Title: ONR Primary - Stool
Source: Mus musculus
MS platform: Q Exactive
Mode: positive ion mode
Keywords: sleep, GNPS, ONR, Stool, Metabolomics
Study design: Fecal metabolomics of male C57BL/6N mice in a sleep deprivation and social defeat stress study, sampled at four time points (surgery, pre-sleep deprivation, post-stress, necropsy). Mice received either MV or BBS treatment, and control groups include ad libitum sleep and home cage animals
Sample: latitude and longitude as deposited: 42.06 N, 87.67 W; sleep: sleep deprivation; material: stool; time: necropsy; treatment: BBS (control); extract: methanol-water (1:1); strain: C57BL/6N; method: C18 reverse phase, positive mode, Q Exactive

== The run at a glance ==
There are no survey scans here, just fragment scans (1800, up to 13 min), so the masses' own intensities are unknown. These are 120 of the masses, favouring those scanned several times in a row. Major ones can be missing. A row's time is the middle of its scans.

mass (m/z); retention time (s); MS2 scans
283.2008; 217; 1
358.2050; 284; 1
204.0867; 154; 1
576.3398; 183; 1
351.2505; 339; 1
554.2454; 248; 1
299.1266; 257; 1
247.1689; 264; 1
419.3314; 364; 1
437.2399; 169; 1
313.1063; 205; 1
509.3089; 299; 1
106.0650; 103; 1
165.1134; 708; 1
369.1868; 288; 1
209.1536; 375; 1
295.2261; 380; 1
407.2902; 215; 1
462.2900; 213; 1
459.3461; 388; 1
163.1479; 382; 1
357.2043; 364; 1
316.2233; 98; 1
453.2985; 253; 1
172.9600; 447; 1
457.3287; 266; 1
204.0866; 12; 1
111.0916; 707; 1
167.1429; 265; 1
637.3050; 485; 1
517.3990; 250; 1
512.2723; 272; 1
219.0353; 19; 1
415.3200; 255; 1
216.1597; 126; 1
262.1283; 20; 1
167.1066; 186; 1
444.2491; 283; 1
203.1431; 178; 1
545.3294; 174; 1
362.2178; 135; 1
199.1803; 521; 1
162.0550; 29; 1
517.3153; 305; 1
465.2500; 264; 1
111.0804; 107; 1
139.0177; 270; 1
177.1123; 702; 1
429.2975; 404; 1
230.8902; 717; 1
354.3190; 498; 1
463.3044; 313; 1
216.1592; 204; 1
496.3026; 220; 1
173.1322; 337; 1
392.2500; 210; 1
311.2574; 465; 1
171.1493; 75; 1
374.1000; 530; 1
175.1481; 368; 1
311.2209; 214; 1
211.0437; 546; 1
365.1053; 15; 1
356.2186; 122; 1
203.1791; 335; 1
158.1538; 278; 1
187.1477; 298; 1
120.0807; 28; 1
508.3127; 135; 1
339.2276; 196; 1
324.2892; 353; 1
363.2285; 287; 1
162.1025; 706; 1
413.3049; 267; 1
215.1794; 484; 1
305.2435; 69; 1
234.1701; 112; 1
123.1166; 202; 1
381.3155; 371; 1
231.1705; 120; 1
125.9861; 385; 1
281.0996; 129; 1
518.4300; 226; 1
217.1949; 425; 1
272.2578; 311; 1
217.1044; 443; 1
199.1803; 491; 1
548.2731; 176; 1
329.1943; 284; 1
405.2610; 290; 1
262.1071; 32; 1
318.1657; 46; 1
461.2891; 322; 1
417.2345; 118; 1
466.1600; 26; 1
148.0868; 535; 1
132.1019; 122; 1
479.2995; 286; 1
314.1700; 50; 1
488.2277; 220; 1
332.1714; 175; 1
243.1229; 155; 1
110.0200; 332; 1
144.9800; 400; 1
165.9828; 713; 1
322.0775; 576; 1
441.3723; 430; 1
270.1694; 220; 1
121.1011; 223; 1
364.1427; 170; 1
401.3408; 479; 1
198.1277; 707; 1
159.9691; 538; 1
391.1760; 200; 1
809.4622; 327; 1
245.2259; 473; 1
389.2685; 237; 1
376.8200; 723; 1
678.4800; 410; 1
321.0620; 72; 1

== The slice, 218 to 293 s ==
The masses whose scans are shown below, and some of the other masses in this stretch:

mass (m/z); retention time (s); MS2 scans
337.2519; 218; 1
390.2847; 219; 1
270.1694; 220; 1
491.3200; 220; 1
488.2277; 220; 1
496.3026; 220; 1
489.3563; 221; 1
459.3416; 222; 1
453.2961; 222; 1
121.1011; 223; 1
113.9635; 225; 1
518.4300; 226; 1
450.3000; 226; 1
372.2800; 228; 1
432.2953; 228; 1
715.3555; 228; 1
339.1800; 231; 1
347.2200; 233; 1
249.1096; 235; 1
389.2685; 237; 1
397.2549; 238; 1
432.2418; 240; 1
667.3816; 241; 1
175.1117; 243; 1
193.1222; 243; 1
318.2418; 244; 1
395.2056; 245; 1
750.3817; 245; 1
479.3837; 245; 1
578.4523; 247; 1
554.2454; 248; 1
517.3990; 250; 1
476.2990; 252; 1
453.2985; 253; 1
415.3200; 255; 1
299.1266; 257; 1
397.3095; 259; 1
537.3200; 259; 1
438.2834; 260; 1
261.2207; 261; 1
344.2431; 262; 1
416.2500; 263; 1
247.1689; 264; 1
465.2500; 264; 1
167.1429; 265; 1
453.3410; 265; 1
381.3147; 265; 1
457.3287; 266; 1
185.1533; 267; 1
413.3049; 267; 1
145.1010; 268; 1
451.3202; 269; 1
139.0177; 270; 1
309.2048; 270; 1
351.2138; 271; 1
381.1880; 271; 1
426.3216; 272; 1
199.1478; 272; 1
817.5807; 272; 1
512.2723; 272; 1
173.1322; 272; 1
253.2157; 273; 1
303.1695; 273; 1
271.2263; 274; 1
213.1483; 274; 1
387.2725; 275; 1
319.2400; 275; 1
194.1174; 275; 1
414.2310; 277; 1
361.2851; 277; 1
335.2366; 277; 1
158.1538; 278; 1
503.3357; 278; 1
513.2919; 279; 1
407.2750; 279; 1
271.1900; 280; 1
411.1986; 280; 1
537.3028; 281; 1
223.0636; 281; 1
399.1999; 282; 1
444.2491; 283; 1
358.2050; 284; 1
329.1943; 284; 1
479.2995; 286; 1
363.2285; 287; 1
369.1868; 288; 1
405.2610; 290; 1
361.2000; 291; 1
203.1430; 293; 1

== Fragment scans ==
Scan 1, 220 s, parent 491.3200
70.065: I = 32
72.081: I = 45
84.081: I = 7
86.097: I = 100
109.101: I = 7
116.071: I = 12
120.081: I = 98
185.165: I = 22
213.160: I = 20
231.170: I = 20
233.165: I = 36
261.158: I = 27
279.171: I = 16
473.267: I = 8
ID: Ion C26H43N4O5+, likely [M+H]+ of C26H42N4O5; structure open. Confidence 0.96. Class: Polypeptides.
Assigned peaks:
- m/z 70.065 C4H8N+
- m/z 72.081 C4H10N+
- m/z 84.081 C5H10N+
- m/z 86.097 C5H12N+
- m/z 109.101 C8H13+
- m/z 116.071 C5H10NO2+
- m/z 120.081 C8H10N+
- m/z 185.165 C10H21N2O+
- m/z 213.160 C11H21N2O2+
- m/z 231.170 C11H23N2O3+
- m/z 233.165 C14H21N2O+
- m/z 279.171 C15H23N2O3+

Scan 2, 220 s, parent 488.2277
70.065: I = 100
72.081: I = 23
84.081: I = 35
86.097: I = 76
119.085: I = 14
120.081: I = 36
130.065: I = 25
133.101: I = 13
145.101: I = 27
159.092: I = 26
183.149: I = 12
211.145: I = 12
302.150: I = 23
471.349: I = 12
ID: By mass alone: 159.092 C10H11N2+, 145.101 C11H13+, 133.101 C10H13+, 130.065 C9H8N+, 120.081 C8H10N+, 119.085 C9H11+, 86.097 C5H12N+, 84.081 C5H10N+, 72.081 C4H10N+, 70.065 C4H8N+. Often a marker: 159.092 (tryptophan immonium), 130.065 (indole methylene), 120.081 (phenylalanine immonium); isomers are possible. Formula: undetermined. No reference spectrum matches.

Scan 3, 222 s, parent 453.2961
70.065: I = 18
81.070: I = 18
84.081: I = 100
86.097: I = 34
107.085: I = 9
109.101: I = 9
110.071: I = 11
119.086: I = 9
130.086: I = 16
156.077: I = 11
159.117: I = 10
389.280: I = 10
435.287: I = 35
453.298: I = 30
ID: Best ion formula, uncertain: C24H41N2O6+. This ion alone may not settle the call. Confidence 0.52.
Assigned peaks:
- m/z 70.065 C4H8N+
- m/z 81.070 C6H9+
- m/z 84.081 C5H10N+
- m/z 86.097 C5H12N+
- m/z 107.085 C8H11+
- m/z 109.101 C8H13+
- m/z 119.086 C9H11+
- m/z 130.086 C6H12NO2+
- m/z 159.117 C12H15+
- m/z 389.280 C23H37N2O3+ (CH2O2 + H2O lost)
- m/z 435.287 C24H39N2O5+ (H2O lost)
- m/z 453.298 C24H41N2O6+ (precursor)

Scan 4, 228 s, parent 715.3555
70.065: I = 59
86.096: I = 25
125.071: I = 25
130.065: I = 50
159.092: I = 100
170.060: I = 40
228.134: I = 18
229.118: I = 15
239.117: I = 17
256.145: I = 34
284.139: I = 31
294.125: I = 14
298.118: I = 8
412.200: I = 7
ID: Ion C37H47N8O7+, likely [M+H]+ of C37H46N8O7; structure open. Confidence 0.97.
Assigned peaks:
- m/z 70.065 C4H8N+
- m/z 86.096 C5H12N+
- m/z 125.071 C6H9N2O+
- m/z 130.065 C9H8N+
- m/z 159.092 C10H11N2+
- m/z 170.060 C11H8NO+
- m/z 228.134 C10H18N3O3+
- m/z 229.118 C10H17N2O4+
- m/z 239.117 C15H15N2O+
- m/z 256.145 C15H18N3O+
- m/z 284.139 C16H18N3O2+
- m/z 294.125 C19H18O3+•
- m/z 298.118 C16H16N3O3+

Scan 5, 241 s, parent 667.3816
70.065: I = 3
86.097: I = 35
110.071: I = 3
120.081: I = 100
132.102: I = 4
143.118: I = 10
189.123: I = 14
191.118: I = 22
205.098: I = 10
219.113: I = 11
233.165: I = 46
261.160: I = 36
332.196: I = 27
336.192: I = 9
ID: By mass alone: 143.118 C7H15N2O+, 120.081 C8H10N+, 86.097 C5H12N+. Often a marker: 120.081 (phenylalanine immonium), 86.097 (leucine or isoleucine immonium); isomers are possible. Formula: undetermined. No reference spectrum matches.

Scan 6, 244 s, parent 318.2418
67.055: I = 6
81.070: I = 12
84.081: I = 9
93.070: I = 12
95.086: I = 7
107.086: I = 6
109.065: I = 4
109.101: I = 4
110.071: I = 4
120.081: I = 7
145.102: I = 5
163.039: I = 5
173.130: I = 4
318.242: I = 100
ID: Ion formula C20H32NO2+; adduct and structure open. Confidence 1.00.
Assigned peaks:
- m/z 67.055 C5H7+
- m/z 81.070 C6H9+
- m/z 93.070 C7H9+
- m/z 95.086 C7H11+
- m/z 107.086 C8H11+
- m/z 109.065 C7H9O+
- m/z 109.101 C8H13+
- m/z 145.102 C11H13+
- m/z 318.242 C20H32NO2+ (precursor)

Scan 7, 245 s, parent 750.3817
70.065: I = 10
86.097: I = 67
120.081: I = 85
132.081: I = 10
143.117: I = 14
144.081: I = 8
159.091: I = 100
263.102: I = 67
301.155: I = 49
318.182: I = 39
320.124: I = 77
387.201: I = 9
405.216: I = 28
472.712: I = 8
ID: Ion C38H52N7O9+, likely [M+H]+ of C38H51N7O9; structure open. Confidence 0.94. Class: Polypeptides.
Assigned peaks:
- m/z 70.065 C4H8N+
- m/z 86.097 C5H12N+
- m/z 120.081 C8H10N+
- m/z 132.081 C9H10N+
- m/z 143.117 C7H15N2O+
- m/z 144.081 C10H10N+
- m/z 159.091 C10H11N2+
- m/z 263.102 C13H15N2O4+
- m/z 301.155 C17H21N2O3+
- m/z 318.182 C17H24N3O3+
- m/z 387.201 C19H31O8+
- m/z 405.216 C25H29N2O3+

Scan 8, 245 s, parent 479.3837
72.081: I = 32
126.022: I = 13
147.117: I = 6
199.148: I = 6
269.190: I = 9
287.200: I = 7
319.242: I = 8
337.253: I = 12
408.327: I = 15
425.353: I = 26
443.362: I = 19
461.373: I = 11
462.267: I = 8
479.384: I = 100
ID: C28H50N2O4, [M+H]+: Putrescine-CA or an isomer (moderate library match). CC(CCC(=O)NCCCCN)C1CCC2C3C(O)CC4CC(O)CCC4(C)C3CC(O)C12C.
Assigned peaks:
- m/z 72.081 C4H10N+
- m/z 147.117 C11H15+
- m/z 199.148 C15H19+
- m/z 408.327 C28H42NO+
- m/z 425.353 C28H45N2O+ (3 H2O lost)
- m/z 443.362 C28H47N2O2+ (2 H2O lost)
- m/z 461.373 C28H49N2O3+ (H2O lost)
- m/z 479.384 C28H51N2O4+ (precursor)

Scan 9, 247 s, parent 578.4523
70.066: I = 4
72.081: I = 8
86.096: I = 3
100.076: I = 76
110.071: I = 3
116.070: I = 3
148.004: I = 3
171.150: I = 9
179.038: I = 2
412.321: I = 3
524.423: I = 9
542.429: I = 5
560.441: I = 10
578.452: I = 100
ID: [M+H]+ of C33H59N3O5. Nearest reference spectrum N-acetyl-spermidine-CA, CC(=O)NCCCCNCCCNC(=O)CCC(C)C1CCC2C3C(O)CC4CC(O)CCC4(C)C3CC(O)C12C; the fit is partial, so an isomer is as likely.
Assigned peaks:
- m/z 70.066 C4H8N+
- m/z 72.081 C4H10N+
- m/z 100.076 C5H10NO+
- m/z 171.150 C9H19N2O+
- m/z 524.423 C33H54N3O2+ (3 H2O lost)
- m/z 542.429 C33H56N3O3+ (2 H2O lost)
- m/z 578.452 C33H60N3O5+ (precursor)

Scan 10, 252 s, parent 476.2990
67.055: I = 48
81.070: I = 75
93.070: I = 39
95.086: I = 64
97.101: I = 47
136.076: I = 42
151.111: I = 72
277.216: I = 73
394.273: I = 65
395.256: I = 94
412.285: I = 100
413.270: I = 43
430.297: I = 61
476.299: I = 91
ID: Ion C27H42NO6+, likely [M+H]+ of C27H41NO6; structure open. Confidence 0.73.
Assigned peaks:
- m/z 67.055 C5H7+
- m/z 81.070 C6H9+
- m/z 93.070 C7H9+
- m/z 95.086 C7H11+
- m/z 97.101 C7H13+
- m/z 136.076 C8H10NO+
- m/z 151.111 C10H15O+
- m/z 277.216 C18H29O2+
- m/z 394.273 C26H36NO2+
- m/z 395.256 C26H35O3+
- m/z 412.285 C26H38NO3+ (CH2O2 + H2O lost)
- m/z 413.270 C26H37O4+ (CH5NO2 lost)
- m/z 430.297 C26H40NO4+ (CH2O2 lost)
- m/z 476.299 C27H42NO6+ (precursor)

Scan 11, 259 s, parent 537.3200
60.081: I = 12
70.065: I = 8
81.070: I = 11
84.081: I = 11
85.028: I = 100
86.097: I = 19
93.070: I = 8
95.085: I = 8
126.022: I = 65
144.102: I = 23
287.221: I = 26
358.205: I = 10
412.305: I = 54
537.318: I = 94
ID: Ion C25H49N2O8S+, likely [M+H]+ of C25H48N2O8S; structure open. Confidence 0.94. Class: Fatty Acyls.
Chance of each structure for C25H48N2O8S [M+H]+:
- C[N+](C)(C)CC(CC(=O)[O-])OC(=O)CCCCCCCCCCCCCCC(=O)NCCS(=O)(=O)O (in silico), p=21%
- not listed, p=79%
Assigned peaks:
- m/z 60.081 C3H10N+
- m/z 70.065 C4H8N+
- m/z 81.070 C6H9+
- m/z 84.081 C5H10N+
- m/z 85.028 C4H5O2+
- m/z 86.097 C5H12N+
- m/z 93.070 C7H9+
- m/z 95.085 C7H11+
- m/z 126.022 C2H8NO3S+
- m/z 144.102 C7H14NO2+
- m/z 287.221 C16H31O4+
- m/z 358.205 C18H32NO4S+
- m/z 412.305 C23H42NO5+
- m/z 537.318 C25H49N2O8S+ (precursor)

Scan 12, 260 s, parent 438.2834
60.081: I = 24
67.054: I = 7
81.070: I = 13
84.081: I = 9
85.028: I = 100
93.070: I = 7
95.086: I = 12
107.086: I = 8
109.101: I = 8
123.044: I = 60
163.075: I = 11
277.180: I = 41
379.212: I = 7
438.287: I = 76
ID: Fragments are those of a acylcarnitine. Mass fits CAR 17:4;O2, C24H39NO6, as [M+H]+. Only the carbons, unsaturation and extra oxygens of the chain are known.
Assigned peaks:
- m/z 60.081 C3H10N+
- m/z 67.054 C5H7+
- m/z 81.070 C6H9+
- m/z 84.081 C5H10N+
- m/z 85.028 C4H5O2+
- m/z 93.070 C7H9+
- m/z 95.086 C7H11+
- m/z 107.086 C8H11+
- m/z 109.101 C8H13+
- m/z 123.044 C7H7O2+
- m/z 163.075 C10H11O2+
- m/z 277.180 C17H25O3+
- m/z 379.212 C21H31O6+ (C3H9N lost)
- m/z 438.287 C24H40NO6+ (precursor)

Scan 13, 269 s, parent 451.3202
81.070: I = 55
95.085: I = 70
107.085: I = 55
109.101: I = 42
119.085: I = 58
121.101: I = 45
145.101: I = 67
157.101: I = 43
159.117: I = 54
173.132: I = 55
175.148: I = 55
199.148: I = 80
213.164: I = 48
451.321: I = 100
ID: By mass alone: 173.132 C13H17+, 159.117 C12H15+, 157.101 C12H13+, 145.101 C11H13+, 121.101 C9H13+, 119.085 C9H11+, 109.101 C8H13+, 107.085 C8H11+, 95.085 C7H11+, 81.070 C6H9+. Formula: undetermined. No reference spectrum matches.

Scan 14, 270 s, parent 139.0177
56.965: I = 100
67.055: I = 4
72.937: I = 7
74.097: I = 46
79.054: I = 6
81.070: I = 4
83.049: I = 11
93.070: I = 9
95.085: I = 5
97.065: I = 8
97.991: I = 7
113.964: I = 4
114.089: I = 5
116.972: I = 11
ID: Likely inorganic or metal-containing ion. This scan alone may not settle the call. Confidence 0.78.

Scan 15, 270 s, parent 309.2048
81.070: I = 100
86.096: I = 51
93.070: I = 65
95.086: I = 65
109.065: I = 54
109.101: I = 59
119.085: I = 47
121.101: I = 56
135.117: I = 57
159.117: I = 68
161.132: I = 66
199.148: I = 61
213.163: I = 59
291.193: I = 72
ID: By mass alone: 161.132 C12H17+, 159.117 C12H15+, 135.117 C10H15+, 121.101 C9H13+, 119.085 C9H11+, 109.101 C8H13+, 95.086 C7H11+, 93.070 C7H9+, 86.096 C5H12N+, 81.070 C6H9+. Often a marker: 86.096 (leucine or isoleucine immonium); isomers are possible. Formula: undetermined. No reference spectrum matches.

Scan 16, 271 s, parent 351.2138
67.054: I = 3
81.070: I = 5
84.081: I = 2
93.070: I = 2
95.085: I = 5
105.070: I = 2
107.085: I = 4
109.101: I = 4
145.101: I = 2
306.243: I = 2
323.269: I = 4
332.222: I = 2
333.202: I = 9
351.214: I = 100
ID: By mass alone: 145.101 C11H13+, 109.101 C8H13+, 107.085 C8H11+, 105.070 C8H9+, 95.085 C7H11+, 93.070 C7H9+, 84.081 C5H10N+, 81.070 C6H9+, 67.054 C5H7+. Often a marker: 84.081 (lysine or pipecolate immonium); isomers are possible. Formula: undetermined. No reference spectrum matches.

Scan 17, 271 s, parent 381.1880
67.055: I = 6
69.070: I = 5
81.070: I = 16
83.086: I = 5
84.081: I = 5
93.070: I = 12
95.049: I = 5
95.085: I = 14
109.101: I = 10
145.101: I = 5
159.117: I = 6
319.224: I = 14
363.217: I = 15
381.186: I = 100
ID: By mass alone: 159.117 C12H15+, 145.101 C11H13+, 109.101 C8H13+, 95.085 C7H11+, 95.049 C6H7O+, 93.070 C7H9+, 84.081 C5H10N+, 83.086 C6H11+, 81.070 C6H9+, 69.070 C5H9+, 67.055 C5H7+. Often a marker: 84.081 (lysine or pipecolate immonium); isomers are possible. Formula: undetermined. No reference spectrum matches.

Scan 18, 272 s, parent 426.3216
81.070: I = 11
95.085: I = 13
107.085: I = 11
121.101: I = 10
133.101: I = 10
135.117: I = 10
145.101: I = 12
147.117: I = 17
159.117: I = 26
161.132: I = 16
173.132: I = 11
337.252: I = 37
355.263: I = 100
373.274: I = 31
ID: [M+NH4]+ of C24H40O5, probably Muricholic acid, CC(CCC(=O)O)C1CCC2C3C(O)C(O)C4CC(O)CCC4(C)C3CCC12C. Confidence 0.73. Class: Steroids and steroid derivatives.
Chance of each structure for C24H40O5 [M+NH4]+:
- Muricholic acid, CC(CCC(=O)O)C1CCC2C3C(O)C(O)C4CC(O)CCC4(C)C3CCC12C, p=73%
- CC(CCC(=O)O)C1CCC2C3C(O)CC4CC(O)CCC4(C)C3C(O)CC12C, p=5%
- not listed, p=22%
Assigned peaks:
- m/z 81.070 C6H9+
- m/z 95.085 C7H11+
- m/z 107.085 C8H11+
- m/z 121.101 C9H13+
- m/z 133.101 C10H13+
- m/z 135.117 C10H15+
- m/z 145.101 C11H13+
- m/z 147.117 C11H15+
- m/z 159.117 C12H15+
- m/z 161.132 C12H17+
- m/z 173.132 C13H17+
- m/z 337.252 C24H33O+
- m/z 355.263 C24H35O2+
- m/z 373.274 C24H37O3+ (2 H2O + NH3 lost)

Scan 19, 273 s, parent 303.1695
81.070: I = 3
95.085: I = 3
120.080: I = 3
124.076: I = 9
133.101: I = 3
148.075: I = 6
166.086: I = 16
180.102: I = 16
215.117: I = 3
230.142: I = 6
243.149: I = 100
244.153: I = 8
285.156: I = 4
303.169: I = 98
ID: [M+H]+ of C17H22N2O3; a weak lead is CCC1=C(C)C(=O)NC1=Cc1[nH]c(C)c(CCC(=O)O)c1C or something close to it. Confidence 0.52. Class: Tetrapyrroles and derivatives.
Chance of each structure for C17H22N2O3 [M+H]+:
- CCC1=C(C)C(=O)NC1=Cc1[nH]c(C)c(CCC(=O)O)c1C, p=29%
- CCC1=C(CC)C(=Cc2[nH]cc(CCC(=O)O)c2C)NC1=O, p=5%
- CCC1=C(C)C(=O)NC1=Cc1cc(C)c(CCCC(=O)O)[nH]1, p=4%
- not listed, p=62%
Assigned peaks:
- m/z 124.076 C7H10NO+
- m/z 148.075 C9H10NO+
- m/z 166.086 C9H12NO2+
- m/z 180.102 C10H14NO2+
- m/z 243.149 C15H19N2O+ (C2H4O2 lost)
- m/z 303.169 C17H23N2O3+ (precursor)

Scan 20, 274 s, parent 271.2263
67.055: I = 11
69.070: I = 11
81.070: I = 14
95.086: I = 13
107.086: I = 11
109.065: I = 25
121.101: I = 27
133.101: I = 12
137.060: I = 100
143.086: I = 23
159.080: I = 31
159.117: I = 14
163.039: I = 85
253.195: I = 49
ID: Best ion formula, uncertain: C16H31O3+. This ion alone may not settle the call.

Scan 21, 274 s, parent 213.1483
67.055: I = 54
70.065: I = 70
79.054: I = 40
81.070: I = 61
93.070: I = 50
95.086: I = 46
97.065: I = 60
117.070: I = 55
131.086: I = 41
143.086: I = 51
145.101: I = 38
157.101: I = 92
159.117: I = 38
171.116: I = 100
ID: Precursor loses 3 H2O to 159.117. By mass alone: 97.065 C6H9O+, 95.086 C7H11+, 93.070 C7H9+, 81.070 C6H9+, 79.054 C6H7+, 67.055 C5H7+. Formula: undetermined. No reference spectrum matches.

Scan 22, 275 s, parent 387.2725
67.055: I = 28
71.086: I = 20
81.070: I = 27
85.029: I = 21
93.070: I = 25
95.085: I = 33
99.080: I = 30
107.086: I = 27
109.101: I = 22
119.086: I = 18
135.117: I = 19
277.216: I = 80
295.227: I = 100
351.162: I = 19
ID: Ion C21H39O6+, likely [M+H]+ of C21H38O6; structure open. Confidence 0.91.
Assigned peaks:
- m/z 67.055 C5H7+
- m/z 71.086 C5H11+
- m/z 81.070 C6H9+
- m/z 85.029 C4H5O2+
- m/z 93.070 C7H9+
- m/z 95.085 C7H11+
- m/z 99.080 C6H11O+
- m/z 107.086 C8H11+
- m/z 109.101 C8H13+
- m/z 119.086 C9H11+
- m/z 135.117 C10H15+
- m/z 277.216 C18H29O2+
- m/z 295.227 C18H31O3+ (C3H8O3 lost)

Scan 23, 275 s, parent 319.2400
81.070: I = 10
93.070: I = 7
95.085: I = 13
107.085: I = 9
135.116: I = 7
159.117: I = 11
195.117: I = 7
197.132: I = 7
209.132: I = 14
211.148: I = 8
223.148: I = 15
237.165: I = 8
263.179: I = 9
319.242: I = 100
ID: Best ion formula, uncertain: C24H31+. This scan alone may not settle the call. Confidence 0.61.
Assigned peaks:
- m/z 81.070 C6H9+
- m/z 93.070 C7H9+
- m/z 95.085 C7H11+
- m/z 107.085 C8H11+
- m/z 135.116 C10H15+
- m/z 159.117 C12H15+
- m/z 195.117 C15H15+
- m/z 197.132 C15H17+
- m/z 209.132 C16H17+
- m/z 211.148 C16H19+
- m/z 223.148 C17H19+ (C7H12 lost)
- m/z 263.179 C20H23+ (C4H8 lost)
- m/z 319.242 C24H31+ (precursor)

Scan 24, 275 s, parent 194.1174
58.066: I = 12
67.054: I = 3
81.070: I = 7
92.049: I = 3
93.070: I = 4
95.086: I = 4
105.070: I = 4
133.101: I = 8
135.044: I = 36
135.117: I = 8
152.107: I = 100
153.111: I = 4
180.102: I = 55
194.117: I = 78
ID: Best ion formula, uncertain: C11H16NO2+. Confidence 0.74.
Assigned peaks:
- m/z 58.066 C3H8N+
- m/z 81.070 C6H9+
- m/z 93.070 C7H9+
- m/z 133.101 C10H13+ (CH3NO2 lost)
- m/z 135.044 C8H7O2+ (C3H9N lost)
- m/z 135.117 C10H15+ (CHNO2 lost)
- m/z 152.107 C9H14NO+ (C2H2O lost)
- m/z 180.102 C10H14NO2+ (CH2 lost)
- m/z 194.117 C11H16NO2+ (precursor)

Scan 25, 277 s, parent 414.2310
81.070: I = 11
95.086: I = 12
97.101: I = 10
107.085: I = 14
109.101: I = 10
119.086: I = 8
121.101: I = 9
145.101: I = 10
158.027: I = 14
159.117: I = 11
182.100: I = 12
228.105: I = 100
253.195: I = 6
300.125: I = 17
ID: Tentative formulas, best first: C21H36NO5S+ 0.83. The first would be C21H35NO5S as [M+H]+. If C21H36NO5S+: peaks explained: 300.125 C14H22NO4S+, 253.195 C19H25+, 228.105 C11H18NO2S+, 182.100 C10H16NS+, 159.117 C12H15+, 158.027 C6H8NO2S+, 145.101 C11H13+, 121.101 C9H13+, 119.086 C9H11+, 109.101 C8H13+, 107.085 C8H11+, 97.101 C7H13+, 95.086 C7H11+, 81.070 C6H9+. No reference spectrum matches.

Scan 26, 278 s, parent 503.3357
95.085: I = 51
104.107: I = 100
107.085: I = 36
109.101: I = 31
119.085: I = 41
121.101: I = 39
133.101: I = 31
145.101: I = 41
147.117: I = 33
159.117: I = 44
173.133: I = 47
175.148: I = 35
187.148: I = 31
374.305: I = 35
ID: By mass alone: 173.133 C13H17+, 159.117 C12H15+, 147.117 C11H15+, 145.101 C11H13+, 133.101 C10H13+, 121.101 C9H13+, 119.085 C9H11+, 109.101 C8H13+, 107.085 C8H11+, 104.107 C5H14NO+, 95.085 C7H11+. Often a marker: 104.107 (choline); isomers are possible. Formula: undetermined. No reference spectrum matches.

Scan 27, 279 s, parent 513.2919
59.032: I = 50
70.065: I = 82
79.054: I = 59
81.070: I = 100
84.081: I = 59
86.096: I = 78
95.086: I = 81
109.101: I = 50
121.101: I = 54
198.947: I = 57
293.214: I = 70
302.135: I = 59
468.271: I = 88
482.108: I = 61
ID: Best ion formula, uncertain: C27H42N2NaO6+. This ion alone may not settle the call. Confidence 0.75.
Assigned peaks:
- m/z 70.065 C4H8N+
- m/z 79.054 C6H7+
- m/z 81.070 C6H9+
- m/z 84.081 C5H10N+
- m/z 86.096 C5H12N+
- m/z 95.086 C7H11+
- m/z 109.101 C8H13+
- m/z 121.101 C9H13+
- m/z 293.214 C21H27N+•
- m/z 302.135 C15H21NNaO4+
- m/z 468.271 C26H39NNaO5+ (CH3NO lost)

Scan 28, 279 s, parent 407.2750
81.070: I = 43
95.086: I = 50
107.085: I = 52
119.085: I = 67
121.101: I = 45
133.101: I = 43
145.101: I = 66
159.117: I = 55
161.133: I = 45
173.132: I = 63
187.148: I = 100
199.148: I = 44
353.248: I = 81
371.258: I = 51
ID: By mass alone: 173.132 C13H17+, 161.133 C12H17+, 159.117 C12H15+, 145.101 C11H13+, 133.101 C10H13+, 121.101 C9H13+, 119.085 C9H11+, 107.085 C8H11+, 95.086 C7H11+, 81.070 C6H9+. Formula: undetermined. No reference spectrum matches.

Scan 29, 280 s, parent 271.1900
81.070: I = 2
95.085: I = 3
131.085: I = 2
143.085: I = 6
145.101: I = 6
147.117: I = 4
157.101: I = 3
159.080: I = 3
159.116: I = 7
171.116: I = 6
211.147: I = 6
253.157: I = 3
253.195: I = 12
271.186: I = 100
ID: By mass alone: 95.085 C7H11+, 81.070 C6H9+. Formula: undetermined. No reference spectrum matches.

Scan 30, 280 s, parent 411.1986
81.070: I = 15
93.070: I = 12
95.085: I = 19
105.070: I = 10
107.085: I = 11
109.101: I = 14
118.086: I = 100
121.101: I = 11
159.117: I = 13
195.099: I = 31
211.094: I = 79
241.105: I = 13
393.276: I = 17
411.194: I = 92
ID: By mass alone: 159.117 C12H15+, 121.101 C9H13+, 118.086 C5H12NO2+, 109.101 C8H13+, 107.085 C8H11+, 105.070 C8H9+, 95.085 C7H11+, 93.070 C7H9+, 81.070 C6H9+. Formula: undetermined. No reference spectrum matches.

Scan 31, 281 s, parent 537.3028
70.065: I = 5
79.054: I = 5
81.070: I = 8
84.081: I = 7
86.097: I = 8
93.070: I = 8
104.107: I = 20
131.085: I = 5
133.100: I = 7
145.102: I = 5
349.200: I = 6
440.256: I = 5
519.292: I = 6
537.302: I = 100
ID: Best ion formula, uncertain: C28H42N4NaO5+. This ion alone may not settle the call. Confidence 0.75.
Assigned peaks:
- m/z 70.065 C4H8N+
- m/z 79.054 C6H7+
- m/z 81.070 C6H9+
- m/z 84.081 C5H10N+
- m/z 86.097 C5H12N+
- m/z 93.070 C7H9+
- m/z 104.107 C5H14NO+
- m/z 131.085 C10H11+
- m/z 133.100 C10H13+
- m/z 145.102 C11H13+
- m/z 519.292 C28H40N4NaO4+ (H2O lost)
- m/z 537.302 C28H42N4NaO5+ (precursor)

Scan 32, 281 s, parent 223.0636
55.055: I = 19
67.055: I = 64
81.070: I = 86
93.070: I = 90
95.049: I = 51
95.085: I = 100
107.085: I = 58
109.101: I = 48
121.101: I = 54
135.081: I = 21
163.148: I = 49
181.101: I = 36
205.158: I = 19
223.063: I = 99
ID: Likely inorganic or metal-containing ion. This scan alone may not settle the call. Confidence 0.78.

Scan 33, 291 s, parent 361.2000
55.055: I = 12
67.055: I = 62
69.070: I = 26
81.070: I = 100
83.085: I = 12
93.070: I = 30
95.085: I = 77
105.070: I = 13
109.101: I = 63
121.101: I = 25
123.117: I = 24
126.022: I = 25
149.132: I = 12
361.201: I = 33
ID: Tentative formulas, best first: C21H29O5+ 0.77. If C21H29O5+: assigned product ions: 149.132 C11H17+, 123.117 C9H15+, 121.101 C9H13+, 109.101 C8H13+, 105.070 C8H9+, 95.085 C7H11+, 93.070 C7H9+, 83.085 C6H11+, 81.070 C6H9+, 69.070 C5H9+, 67.055 C5H7+, 55.055 C4H7+. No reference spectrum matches.

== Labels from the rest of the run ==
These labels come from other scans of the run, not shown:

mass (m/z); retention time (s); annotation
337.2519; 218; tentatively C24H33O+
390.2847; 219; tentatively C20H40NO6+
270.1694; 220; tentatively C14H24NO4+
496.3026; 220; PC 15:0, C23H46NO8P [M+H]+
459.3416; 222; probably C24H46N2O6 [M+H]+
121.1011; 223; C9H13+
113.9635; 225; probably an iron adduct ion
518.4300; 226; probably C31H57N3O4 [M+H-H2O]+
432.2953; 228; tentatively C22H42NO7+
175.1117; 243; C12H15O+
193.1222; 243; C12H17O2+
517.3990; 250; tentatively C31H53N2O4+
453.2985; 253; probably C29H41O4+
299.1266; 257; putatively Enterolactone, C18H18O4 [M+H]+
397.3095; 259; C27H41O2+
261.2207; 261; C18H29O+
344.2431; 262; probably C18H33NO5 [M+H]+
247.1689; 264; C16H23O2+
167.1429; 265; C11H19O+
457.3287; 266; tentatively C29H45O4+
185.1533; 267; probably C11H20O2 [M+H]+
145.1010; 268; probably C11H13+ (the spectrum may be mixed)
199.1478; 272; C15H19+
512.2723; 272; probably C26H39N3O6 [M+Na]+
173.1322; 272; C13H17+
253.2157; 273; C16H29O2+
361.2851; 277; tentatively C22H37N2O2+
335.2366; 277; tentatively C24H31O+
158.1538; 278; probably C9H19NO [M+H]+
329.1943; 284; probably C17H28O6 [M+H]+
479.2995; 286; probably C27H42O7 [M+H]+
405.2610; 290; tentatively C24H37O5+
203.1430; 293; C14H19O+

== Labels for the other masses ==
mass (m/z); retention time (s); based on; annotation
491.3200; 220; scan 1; probably C26H42N4O5 [M+H]+
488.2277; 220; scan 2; unknown
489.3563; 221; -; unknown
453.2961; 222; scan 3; tentatively C24H41N2O6+
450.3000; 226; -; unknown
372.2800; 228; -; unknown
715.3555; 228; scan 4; probably C37H46N8O7 [M+H]+
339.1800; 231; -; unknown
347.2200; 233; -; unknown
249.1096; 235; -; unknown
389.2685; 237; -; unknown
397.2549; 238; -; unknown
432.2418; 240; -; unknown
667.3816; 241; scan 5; unknown
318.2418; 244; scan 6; C20H32NO2+
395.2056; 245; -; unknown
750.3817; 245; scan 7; probably C38H51N7O9 [M+H]+
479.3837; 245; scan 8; tentatively Putrescine-CA or an isomer, C28H50N2O4 [M+H]+
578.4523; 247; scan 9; tentatively N-acetyl-spermidine-CA or an isomer, C33H59N3O5 [M+H]+
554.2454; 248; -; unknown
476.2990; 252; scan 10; probably C27H41NO6 [M+H]+
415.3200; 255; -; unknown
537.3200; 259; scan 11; probably C25H48N2O8S [M+H]+
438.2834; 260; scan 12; CAR 17:4;O2, C24H39NO6 [M+H]+
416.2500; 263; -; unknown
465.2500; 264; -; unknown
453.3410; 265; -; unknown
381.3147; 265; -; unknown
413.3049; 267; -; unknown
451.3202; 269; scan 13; unknown
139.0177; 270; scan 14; probably an inorganic or metal-containing ion
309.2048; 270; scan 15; unknown
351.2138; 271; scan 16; unknown
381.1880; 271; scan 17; unknown
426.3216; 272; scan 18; likely Muricholic acid, C24H40O5 [M+NH4]+
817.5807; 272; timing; probably [2M+H]+ of the molecule that gives 426.3216 (likely Muricholic acid)
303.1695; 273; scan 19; tentatively CCC1=C(C)C(=O)NC1=Cc1[nH]c(C)c(CCC(=O)O)c1C or an isomer, C17H22N2O3 [M+H]+
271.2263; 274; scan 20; tentatively C16H31O3+
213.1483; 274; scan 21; unknown
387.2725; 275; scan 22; probably C21H38O6 [M+H]+
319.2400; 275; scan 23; tentatively C24H31+
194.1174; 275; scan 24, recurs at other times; tentatively C11H16NO2+ (perhaps background, or a peak's tail)
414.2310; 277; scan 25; unknown
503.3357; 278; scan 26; unknown
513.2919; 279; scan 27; tentatively C27H42N2NaO6+
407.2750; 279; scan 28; unknown
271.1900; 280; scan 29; unknown
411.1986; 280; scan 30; unknown
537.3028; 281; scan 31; tentatively C28H42N4NaO5+
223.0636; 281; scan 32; probably an inorganic or metal-containing ion
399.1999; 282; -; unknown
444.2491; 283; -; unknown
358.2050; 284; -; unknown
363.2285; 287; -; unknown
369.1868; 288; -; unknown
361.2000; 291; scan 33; unknown

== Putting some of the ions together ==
- At 272 s, 2 masses probably come from one molecule, likely Muricholic acid (C24H40O5): 426.3216 [M+NH4]+ and 817.5807 [2M+H]+.